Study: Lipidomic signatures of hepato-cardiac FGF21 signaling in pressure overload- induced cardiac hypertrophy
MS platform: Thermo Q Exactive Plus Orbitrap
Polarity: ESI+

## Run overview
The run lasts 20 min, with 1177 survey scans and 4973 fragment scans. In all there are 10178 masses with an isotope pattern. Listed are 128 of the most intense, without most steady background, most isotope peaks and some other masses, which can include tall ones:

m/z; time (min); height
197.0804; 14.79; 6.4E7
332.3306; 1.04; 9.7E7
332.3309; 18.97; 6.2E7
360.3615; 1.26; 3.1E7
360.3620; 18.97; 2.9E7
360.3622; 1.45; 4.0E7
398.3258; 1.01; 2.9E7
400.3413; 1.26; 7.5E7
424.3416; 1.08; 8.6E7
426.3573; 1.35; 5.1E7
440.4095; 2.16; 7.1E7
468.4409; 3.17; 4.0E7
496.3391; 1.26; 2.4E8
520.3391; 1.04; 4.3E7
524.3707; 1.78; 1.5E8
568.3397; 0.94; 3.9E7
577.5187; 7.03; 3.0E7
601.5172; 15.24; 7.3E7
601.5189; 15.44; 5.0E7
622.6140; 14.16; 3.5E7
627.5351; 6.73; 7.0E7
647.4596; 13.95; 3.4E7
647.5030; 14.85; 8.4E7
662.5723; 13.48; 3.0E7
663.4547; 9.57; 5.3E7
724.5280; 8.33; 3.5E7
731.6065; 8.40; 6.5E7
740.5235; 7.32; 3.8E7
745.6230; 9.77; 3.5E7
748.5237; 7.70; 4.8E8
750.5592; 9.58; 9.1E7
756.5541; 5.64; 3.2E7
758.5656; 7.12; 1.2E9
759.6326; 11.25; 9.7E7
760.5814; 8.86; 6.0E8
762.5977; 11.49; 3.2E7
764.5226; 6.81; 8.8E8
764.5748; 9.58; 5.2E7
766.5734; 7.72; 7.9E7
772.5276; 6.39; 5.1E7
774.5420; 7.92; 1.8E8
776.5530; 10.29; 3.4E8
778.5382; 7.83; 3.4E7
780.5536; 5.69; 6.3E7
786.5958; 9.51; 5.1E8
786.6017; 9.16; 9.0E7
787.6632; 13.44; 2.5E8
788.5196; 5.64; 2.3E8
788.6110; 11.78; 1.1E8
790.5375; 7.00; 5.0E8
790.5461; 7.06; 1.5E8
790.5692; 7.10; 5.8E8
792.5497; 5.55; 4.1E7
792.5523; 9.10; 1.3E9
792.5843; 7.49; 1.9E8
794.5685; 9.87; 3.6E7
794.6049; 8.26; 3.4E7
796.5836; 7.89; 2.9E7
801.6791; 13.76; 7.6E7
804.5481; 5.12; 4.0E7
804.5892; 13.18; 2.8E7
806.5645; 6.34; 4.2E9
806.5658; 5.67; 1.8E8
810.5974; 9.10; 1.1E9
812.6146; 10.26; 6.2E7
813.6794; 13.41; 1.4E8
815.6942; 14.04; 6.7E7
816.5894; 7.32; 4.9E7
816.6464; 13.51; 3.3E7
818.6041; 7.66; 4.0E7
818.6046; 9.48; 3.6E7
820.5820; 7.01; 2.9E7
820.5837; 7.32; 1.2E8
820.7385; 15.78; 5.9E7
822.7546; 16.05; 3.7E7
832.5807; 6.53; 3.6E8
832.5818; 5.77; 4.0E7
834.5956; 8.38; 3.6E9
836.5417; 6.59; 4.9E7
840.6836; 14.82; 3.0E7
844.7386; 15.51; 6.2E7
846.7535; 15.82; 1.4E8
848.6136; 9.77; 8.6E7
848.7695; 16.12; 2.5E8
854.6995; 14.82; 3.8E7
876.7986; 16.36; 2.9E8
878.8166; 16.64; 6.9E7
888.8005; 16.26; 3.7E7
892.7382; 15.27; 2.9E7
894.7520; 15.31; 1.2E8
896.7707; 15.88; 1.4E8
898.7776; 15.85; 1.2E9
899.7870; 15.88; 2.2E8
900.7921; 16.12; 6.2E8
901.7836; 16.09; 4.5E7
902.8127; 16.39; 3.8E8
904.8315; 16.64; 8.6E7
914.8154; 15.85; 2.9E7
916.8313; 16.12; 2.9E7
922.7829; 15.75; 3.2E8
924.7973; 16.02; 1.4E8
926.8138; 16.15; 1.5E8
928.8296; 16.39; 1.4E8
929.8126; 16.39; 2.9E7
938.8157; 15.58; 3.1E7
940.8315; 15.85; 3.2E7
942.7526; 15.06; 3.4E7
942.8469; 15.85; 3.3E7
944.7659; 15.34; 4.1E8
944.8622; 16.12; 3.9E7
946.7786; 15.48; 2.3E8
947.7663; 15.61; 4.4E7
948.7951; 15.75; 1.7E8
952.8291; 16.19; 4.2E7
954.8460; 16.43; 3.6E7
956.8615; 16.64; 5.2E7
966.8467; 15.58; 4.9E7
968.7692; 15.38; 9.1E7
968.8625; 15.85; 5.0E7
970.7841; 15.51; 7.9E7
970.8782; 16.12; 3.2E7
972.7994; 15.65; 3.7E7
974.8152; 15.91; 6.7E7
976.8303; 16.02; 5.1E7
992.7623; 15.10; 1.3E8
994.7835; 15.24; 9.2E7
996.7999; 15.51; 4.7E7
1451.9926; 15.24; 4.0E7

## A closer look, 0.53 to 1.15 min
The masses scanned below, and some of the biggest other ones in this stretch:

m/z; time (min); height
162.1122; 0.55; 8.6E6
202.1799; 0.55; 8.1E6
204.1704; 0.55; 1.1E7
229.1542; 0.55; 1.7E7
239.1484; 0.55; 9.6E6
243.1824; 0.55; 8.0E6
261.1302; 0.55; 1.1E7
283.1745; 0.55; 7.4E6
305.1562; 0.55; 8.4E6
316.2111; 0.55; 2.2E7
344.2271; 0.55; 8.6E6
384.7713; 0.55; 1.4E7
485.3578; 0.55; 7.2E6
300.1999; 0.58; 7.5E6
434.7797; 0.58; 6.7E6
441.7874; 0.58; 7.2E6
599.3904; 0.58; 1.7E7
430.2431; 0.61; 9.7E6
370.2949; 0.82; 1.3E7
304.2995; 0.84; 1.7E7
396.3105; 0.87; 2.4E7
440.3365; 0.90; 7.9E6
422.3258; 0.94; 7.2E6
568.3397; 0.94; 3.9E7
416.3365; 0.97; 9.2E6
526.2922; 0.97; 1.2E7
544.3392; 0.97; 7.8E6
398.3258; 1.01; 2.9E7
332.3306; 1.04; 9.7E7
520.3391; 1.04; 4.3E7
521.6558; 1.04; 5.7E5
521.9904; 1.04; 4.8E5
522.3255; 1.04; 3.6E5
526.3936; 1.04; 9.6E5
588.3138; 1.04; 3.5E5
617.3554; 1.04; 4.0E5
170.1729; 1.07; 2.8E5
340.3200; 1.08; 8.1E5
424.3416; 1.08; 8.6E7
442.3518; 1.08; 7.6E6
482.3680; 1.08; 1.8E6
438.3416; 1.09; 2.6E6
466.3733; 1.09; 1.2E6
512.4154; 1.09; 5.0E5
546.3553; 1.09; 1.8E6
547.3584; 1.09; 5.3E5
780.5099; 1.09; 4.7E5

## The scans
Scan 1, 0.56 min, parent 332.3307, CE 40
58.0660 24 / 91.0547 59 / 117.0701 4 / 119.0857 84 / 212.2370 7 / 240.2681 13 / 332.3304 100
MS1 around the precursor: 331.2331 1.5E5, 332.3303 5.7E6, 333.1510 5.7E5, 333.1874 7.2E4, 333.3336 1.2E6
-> Best ion formula, uncertain: C23H42N+.
Peaks:
- 332.3304 C23H42N+ (precursor)
- 240.2681 C16H34N+ (loss of C7H8)
- 212.2370 C14H30N+
- 119.0857 C9H11+
- 117.0701 C9H9+
- 91.0547 C7H7+
- 58.0660 C3H8N+
Structure candidates for C23H42N [M]+, most likely first:
- dodecyl-[(4-ethylphenyl)methyl]-dimethylazanium, CCCCCCCCCCCC[N+](C)(C)Cc1ccc(CC)cc1, p=0.27
- Benzyl-dimethyl-tetradecylammonium, CCCCCCCCCCCCCC[N+](C)(C)Cc1ccccc1, p=0.08
- dodecyl-dimethyl-(1-phenylpropan-2-yl)azanium, CCCCCCCCCCCC[N+](C)(C)C(C)Cc1ccccc1, p=0.06
- other, p=0.59

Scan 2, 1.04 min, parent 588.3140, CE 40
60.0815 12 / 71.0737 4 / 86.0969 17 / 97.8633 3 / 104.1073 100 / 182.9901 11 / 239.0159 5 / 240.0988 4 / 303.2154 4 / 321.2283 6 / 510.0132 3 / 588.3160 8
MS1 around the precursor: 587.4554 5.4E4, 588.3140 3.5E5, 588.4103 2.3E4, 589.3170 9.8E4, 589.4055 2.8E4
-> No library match. Formula: undetermined. Small ions: 104.1073 C5H14NO+, 86.0969 C5H12N+, 60.0815 C3H10N+. Often a marker: 104.1073 (choline), 86.0969 (leucine or isoleucine immonium); isomers are possible.

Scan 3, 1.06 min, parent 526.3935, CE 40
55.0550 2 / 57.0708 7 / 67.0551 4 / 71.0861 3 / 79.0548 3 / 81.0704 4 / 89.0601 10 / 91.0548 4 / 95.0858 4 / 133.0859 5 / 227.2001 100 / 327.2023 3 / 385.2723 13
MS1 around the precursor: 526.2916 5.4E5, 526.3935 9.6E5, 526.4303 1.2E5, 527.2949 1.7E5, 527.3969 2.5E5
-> Likely CCCCCCCCCCCC(=O)OCCOCCOCCOCCOCCOCCOCCO or a close isomer (C26H52O9, [M+NH4]+).
Peaks:
- 227.2001 C14H27O2+
- 133.0859 C6H13O3+
- 91.0548 C7H7+
- 89.0601 C4H9O2+
- 81.0704 C6H9+
- 67.0551 C5H7+
- 57.0708 C4H9+

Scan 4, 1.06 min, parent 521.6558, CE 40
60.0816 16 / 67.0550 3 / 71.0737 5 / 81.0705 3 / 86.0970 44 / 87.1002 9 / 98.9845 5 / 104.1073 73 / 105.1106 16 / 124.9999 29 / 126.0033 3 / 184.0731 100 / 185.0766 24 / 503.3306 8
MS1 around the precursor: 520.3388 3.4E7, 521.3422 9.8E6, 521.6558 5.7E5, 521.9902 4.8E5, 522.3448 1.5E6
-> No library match. Formula: undetermined. Small ions: 104.1073 C5H14NO+, 86.0970 C5H12N+, 60.0816 C3H10N+. Often a marker: 104.1073 (choline); isomers are possible. The spectrum may be mixed.

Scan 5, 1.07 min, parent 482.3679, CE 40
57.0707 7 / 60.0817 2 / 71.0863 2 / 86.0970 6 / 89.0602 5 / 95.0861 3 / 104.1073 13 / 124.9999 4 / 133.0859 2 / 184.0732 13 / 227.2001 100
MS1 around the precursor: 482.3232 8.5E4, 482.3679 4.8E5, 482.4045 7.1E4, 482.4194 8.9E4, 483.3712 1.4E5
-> [M+NH4]+ of C24H48O8; a weak lead is CCCCCCCCCCCC(=O)OCCOCCOCCOCCOCCOCCO or something close to it. Likely class: Fatty Acyls.
Peaks:
- 227.2001 C14H27O2+
- 89.0602 C4H9O2+
- 57.0707 C4H9+

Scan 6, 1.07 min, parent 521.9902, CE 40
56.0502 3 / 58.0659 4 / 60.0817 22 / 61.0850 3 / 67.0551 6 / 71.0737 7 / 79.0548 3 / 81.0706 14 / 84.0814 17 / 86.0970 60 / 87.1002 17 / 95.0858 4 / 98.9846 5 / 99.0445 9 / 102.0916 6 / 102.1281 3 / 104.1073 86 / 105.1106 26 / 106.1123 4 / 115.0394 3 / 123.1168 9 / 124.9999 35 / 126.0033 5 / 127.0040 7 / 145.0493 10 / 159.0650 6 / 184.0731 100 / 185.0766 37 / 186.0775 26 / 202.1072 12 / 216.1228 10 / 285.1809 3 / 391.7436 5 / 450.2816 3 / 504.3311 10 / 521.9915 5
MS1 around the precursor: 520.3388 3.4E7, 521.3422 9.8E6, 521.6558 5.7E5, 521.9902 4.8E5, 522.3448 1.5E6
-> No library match. Formula: undetermined. Small ions: 127.0040 C5H3O4+, 123.1168 C9H15+, 104.1073 C5H14NO+, 86.0970 C5H12N+, 84.0814 C5H10N+, 81.0706 C6H9+, 67.0551 C5H7+, 60.0817 C3H10N+. Often a marker: 104.1073 (choline), 84.0814 (lysine or pipecolate immonium); isomers are possible. The spectrum may be mixed.

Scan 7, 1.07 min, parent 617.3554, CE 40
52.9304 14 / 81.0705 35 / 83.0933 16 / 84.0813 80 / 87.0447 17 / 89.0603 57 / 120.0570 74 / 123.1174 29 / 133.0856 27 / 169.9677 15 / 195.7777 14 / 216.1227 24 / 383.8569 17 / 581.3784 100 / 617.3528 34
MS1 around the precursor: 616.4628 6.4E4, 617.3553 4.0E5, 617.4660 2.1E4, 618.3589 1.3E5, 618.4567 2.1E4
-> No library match. Formula: undetermined. Small ions: 123.1174 C9H15+, 89.0603 C4H9O2+, 87.0447 C4H7O2+, 84.0813 C5H10N+, 81.0705 C6H9+. Often a marker: 89.0603 (polyethylene glycol unit), 84.0813 (lysine or pipecolate immonium); isomers are possible.

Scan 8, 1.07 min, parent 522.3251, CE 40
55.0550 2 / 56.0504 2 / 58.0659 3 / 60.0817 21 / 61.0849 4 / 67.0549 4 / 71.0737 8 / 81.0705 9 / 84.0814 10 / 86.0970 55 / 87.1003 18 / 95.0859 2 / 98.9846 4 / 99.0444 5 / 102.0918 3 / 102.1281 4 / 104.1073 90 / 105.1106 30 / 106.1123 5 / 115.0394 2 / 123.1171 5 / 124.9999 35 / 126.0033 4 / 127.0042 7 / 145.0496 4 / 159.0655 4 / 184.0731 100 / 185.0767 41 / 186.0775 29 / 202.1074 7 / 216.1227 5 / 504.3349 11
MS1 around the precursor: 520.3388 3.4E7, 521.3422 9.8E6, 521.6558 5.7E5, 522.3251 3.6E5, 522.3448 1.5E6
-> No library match. Formula: undetermined. Small ions: 104.1073 C5H14NO+, 86.0970 C5H12N+, 84.0814 C5H10N+, 81.0705 C6H9+, 60.0817 C3H10N+. Often a marker: 104.1073 (choline); isomers are possible. The spectrum may be mixed.

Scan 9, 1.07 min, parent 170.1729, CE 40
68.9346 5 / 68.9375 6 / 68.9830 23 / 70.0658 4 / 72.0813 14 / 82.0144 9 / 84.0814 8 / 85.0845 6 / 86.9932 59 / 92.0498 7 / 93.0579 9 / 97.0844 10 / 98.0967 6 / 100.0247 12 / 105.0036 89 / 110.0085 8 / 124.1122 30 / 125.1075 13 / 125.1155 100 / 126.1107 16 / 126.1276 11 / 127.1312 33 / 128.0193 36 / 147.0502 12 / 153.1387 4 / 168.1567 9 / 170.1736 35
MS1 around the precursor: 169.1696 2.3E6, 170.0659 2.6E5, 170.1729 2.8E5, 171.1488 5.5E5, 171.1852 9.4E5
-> Composition C10H21N2+; not identified further. What was isolated is the M+1 isotope of that ion. The spectrum may be mixed.

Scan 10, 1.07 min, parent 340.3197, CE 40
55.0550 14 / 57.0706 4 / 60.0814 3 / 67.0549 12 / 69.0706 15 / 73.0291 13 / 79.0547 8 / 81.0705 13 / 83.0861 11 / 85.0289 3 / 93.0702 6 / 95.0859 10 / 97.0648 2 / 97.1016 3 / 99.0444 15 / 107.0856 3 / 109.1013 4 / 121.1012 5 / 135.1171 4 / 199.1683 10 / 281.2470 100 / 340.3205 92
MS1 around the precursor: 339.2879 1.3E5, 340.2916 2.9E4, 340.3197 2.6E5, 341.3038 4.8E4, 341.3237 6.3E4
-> Likely the lipid FA 16:1 ester of choline (C21H42NO2, [M]+).
Peaks:
- 340.3205 C21H42NO2+ (precursor)
- 281.2470 C18H33O2+ (loss of C3H9N)
- 135.1171 C10H15+
- 121.1012 C9H13+
- 99.0444 C5H7O2+
- 95.0859 C7H11+
- 93.0702 C7H9+
- 83.0861 C6H11+
- 81.0705 C6H9+
- 79.0547 C6H7+
- 73.0291 C3H5O2+
- 69.0706 C5H9+
- 67.0549 C5H7+
- 55.0550 C4H7+

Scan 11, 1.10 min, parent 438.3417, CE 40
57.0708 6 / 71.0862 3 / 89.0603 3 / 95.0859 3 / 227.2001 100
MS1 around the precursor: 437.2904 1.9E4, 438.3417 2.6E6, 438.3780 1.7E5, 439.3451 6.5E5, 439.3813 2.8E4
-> Likely CCCCCCCCCCCC(=O)OCCOCCOCCOCCOCCO or a close isomer (C22H44O7, [M+NH4]+).
Peaks:
- 227.2001 C14H27O2+
- 57.0708 C4H9+

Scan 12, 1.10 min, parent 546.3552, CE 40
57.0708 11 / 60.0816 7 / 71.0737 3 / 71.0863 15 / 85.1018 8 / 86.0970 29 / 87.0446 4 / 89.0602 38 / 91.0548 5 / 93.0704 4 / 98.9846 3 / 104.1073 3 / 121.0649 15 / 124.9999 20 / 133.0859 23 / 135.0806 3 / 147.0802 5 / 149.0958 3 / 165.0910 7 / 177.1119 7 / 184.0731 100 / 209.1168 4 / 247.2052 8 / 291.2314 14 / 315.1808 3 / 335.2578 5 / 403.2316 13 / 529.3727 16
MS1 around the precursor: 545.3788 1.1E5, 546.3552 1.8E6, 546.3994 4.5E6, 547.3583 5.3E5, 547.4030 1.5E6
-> C28H53NO7P+; most likely C28H52NO7P as [M+H]+. No structure assigned. Likely class: Glycerophospholipids. The spectrum may be mixed.
Peaks:
- 335.2578 C21H35O3+
- 291.2314 C19H31O2+
- 247.2052 C17H27O+
- 209.1168 C12H17O3+
- 184.0731 C5H15NO4P+
- 165.0910 C10H13O2+
- 147.0802 C10H11O+
- 124.9999 C2H6O4P+
- 121.0649 C8H9O+
- 93.0704 C7H9+
- 91.0548 C7H7+
- 86.0970 C5H12N+
- 85.1018 C6H13+
- 71.0863 C5H11+
- 60.0816 C3H10N+
- 57.0708 C4H9+

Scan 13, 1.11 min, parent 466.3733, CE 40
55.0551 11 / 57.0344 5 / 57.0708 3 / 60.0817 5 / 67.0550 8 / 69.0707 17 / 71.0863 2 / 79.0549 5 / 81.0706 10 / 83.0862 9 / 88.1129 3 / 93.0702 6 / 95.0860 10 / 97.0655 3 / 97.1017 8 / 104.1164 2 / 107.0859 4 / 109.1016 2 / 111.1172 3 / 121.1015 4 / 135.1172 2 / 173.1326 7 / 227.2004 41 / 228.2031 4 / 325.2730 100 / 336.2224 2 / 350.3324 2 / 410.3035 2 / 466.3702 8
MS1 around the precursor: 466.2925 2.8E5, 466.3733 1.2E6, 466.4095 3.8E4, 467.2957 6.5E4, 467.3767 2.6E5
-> Best ion formula, uncertain: C24H52NO7+. Another ion of the same compound would help confirm this. Some main peaks are unassigned, so the spectrum may be mixed.

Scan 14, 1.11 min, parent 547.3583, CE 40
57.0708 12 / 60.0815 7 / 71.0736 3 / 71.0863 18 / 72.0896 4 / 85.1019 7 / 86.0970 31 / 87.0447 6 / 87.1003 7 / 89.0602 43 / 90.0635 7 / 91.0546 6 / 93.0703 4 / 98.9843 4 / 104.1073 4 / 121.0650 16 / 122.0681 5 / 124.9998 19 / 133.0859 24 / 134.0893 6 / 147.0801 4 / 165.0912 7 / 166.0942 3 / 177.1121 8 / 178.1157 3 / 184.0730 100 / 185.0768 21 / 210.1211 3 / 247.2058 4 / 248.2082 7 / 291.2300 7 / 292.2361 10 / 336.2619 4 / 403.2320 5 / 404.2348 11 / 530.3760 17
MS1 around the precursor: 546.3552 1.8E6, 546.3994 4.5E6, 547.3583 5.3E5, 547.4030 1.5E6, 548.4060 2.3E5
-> Tentatively the lipid PC 20:1 (C28H54NO8P, [M+H-H2O]+). What was isolated is the M+1 isotope of that ion. The spectrum may be mixed.

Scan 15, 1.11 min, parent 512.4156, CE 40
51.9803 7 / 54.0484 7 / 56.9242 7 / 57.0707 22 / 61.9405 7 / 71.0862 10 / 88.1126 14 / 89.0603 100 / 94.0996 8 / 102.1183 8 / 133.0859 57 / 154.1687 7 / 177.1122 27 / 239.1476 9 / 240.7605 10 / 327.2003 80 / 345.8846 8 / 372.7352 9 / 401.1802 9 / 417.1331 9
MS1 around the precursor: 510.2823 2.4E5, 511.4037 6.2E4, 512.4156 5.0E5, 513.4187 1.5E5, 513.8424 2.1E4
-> C26H58NO8+; most likely C26H54O8 as [M+NH4]+. No structure assigned. This scan alone may not settle the call.
Peaks:
- 177.1122 C8H17O4+
- 133.0859 C6H13O3+
- 89.0603 C4H9O2+
- 71.0862 C5H11+
- 57.0707 C4H9+
Structure candidates for C26H54O8 [M+NH4]+, most likely first:
- Dodecylheptaglycol, CCCCCCCCCCCCOCCOCCOCCOCCOCCOCCOCCO, p=0.48
- other, p=0.52

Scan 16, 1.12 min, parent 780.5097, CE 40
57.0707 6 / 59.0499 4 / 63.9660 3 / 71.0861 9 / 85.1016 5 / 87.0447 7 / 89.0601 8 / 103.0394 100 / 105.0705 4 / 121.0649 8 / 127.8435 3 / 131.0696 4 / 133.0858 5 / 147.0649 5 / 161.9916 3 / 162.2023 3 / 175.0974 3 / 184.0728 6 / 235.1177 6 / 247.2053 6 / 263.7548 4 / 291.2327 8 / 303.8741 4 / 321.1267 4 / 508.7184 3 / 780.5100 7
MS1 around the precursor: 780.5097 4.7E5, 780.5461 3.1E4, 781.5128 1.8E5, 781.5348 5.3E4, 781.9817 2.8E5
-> [M+NH4]+ of C39H70O14; best candidate, uncertain: CCCCCCCCCc1ccc(OCCOCCOCCOCCOCCOCCOCCOCCOCCOCCOCCOCC(=O)O)cc1.
Peaks:
- 780.5100 C39H74NO14+ (precursor)
- 291.2327 C19H31O2+
- 247.2053 C17H27O+
- 235.1177 C10H19O6+
- 147.0649 C6H11O4+
- 133.0858 C6H13O3+
- 121.0649 C8H9O+
- 103.0394 C4H7O3+
- 89.0601 C4H9O2+
- 87.0447 C4H7O2+
- 85.1016 C6H13+
- 71.0861 C5H11+
- 59.0499 C3H7O+
- 57.0707 C4H9+
Structure candidates for C39H70O14 [M+NH4]+, most likely first:
- CCCCCCCCCc1ccc(OCCOCCOCCOCCOCCOCCOCCOCCOCCOCCOCCOCC(=O)O)cc1, p=0.67
- other, p=0.33

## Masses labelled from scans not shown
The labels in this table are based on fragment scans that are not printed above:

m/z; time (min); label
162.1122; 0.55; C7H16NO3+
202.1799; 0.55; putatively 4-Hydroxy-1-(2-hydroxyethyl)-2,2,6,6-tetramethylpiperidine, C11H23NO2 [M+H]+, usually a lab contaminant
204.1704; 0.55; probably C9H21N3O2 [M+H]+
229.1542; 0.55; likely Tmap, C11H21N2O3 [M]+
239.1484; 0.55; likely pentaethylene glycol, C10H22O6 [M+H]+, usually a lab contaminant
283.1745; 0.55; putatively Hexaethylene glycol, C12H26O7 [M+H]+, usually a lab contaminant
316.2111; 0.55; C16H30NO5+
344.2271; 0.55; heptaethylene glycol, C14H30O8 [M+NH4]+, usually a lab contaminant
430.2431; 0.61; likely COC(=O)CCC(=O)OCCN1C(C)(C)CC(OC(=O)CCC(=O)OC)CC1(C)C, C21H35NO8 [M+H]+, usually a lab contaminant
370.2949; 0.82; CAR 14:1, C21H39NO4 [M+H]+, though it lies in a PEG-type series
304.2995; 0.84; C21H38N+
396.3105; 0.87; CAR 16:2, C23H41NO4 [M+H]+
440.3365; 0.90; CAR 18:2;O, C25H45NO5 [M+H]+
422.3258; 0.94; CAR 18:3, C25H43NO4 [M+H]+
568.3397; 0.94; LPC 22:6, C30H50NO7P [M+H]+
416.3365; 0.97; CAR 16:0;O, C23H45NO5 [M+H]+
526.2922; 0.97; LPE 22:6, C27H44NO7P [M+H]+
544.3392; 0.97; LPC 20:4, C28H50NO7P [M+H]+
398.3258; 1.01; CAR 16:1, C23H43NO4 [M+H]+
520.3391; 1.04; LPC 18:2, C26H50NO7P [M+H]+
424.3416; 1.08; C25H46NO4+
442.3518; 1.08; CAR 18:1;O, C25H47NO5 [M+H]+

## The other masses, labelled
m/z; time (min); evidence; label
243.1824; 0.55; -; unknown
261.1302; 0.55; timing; probably [M+Na]+ of the molecule that gives 239.1484 (likely pentaethylene glycol), usually a lab contaminant
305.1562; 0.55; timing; probably [M+Na]+ of the molecule that gives 283.1745 (putatively Hexaethylene glycol), usually a lab contaminant
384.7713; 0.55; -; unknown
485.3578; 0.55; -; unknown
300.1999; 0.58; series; probably an ethoxylated polymer, in a series with steps of C2H4O
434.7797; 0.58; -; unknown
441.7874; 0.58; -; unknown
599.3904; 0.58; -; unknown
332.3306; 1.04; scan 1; tentatively C23H42N+
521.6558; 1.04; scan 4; unknown
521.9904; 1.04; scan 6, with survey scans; probably an isotope peak of 521.6558
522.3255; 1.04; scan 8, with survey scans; probably an isotope peak of 521.6558
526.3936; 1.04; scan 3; likely CCCCCCCCCCCC(=O)OCCOCCOCCOCCOCCOCCOCCO or an isomer, C26H52O9 [M+NH4]+, usually a lab contaminant
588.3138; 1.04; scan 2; unknown
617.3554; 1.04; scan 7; unknown
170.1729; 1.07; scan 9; perhaps an isotope peak of C10H21N2+
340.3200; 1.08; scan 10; likely FA 16:1 ester of choline, C21H42NO2 [M]+
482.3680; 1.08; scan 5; tentatively CCCCCCCCCCCC(=O)OCCOCCOCCOCCOCCOCCO or an isomer, C24H48O8 [M+NH4]+, usually a lab contaminant
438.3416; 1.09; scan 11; likely CCCCCCCCCCCC(=O)OCCOCCOCCOCCOCCO or an isomer, C22H44O7 [M+NH4]+, usually a lab contaminant
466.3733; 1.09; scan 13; tentatively C24H52NO7+ (the spectrum may be mixed)
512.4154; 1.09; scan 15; probably C26H54O8 [M+NH4]+
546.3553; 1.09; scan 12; probably C28H52NO7P [M+H]+ (the spectrum may be mixed)
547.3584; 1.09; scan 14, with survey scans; probably an isotope peak of 546.3553
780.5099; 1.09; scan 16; tentatively CCCCCCCCCc1ccc(OCCOCCOCCOCCOCCOCCOCCOCCOCCOCCOCCOCC(=O)O)cc1, C39H70O14 [M+NH4]+, usually a lab contaminant

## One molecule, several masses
- At 0.55 min, 2 masses probably come from one molecule, likely pentaethylene glycol (C10H22O6), usually a lab contaminant: 239.1484 [M+H]+ and 261.1302 [M+Na]+.
- At 0.55 min, 2 masses probably come from one molecule, putatively Hexaethylene glycol (C12H26O7), usually a lab contaminant: 283.1745 [M+H]+ and 305.1562 [M+Na]+.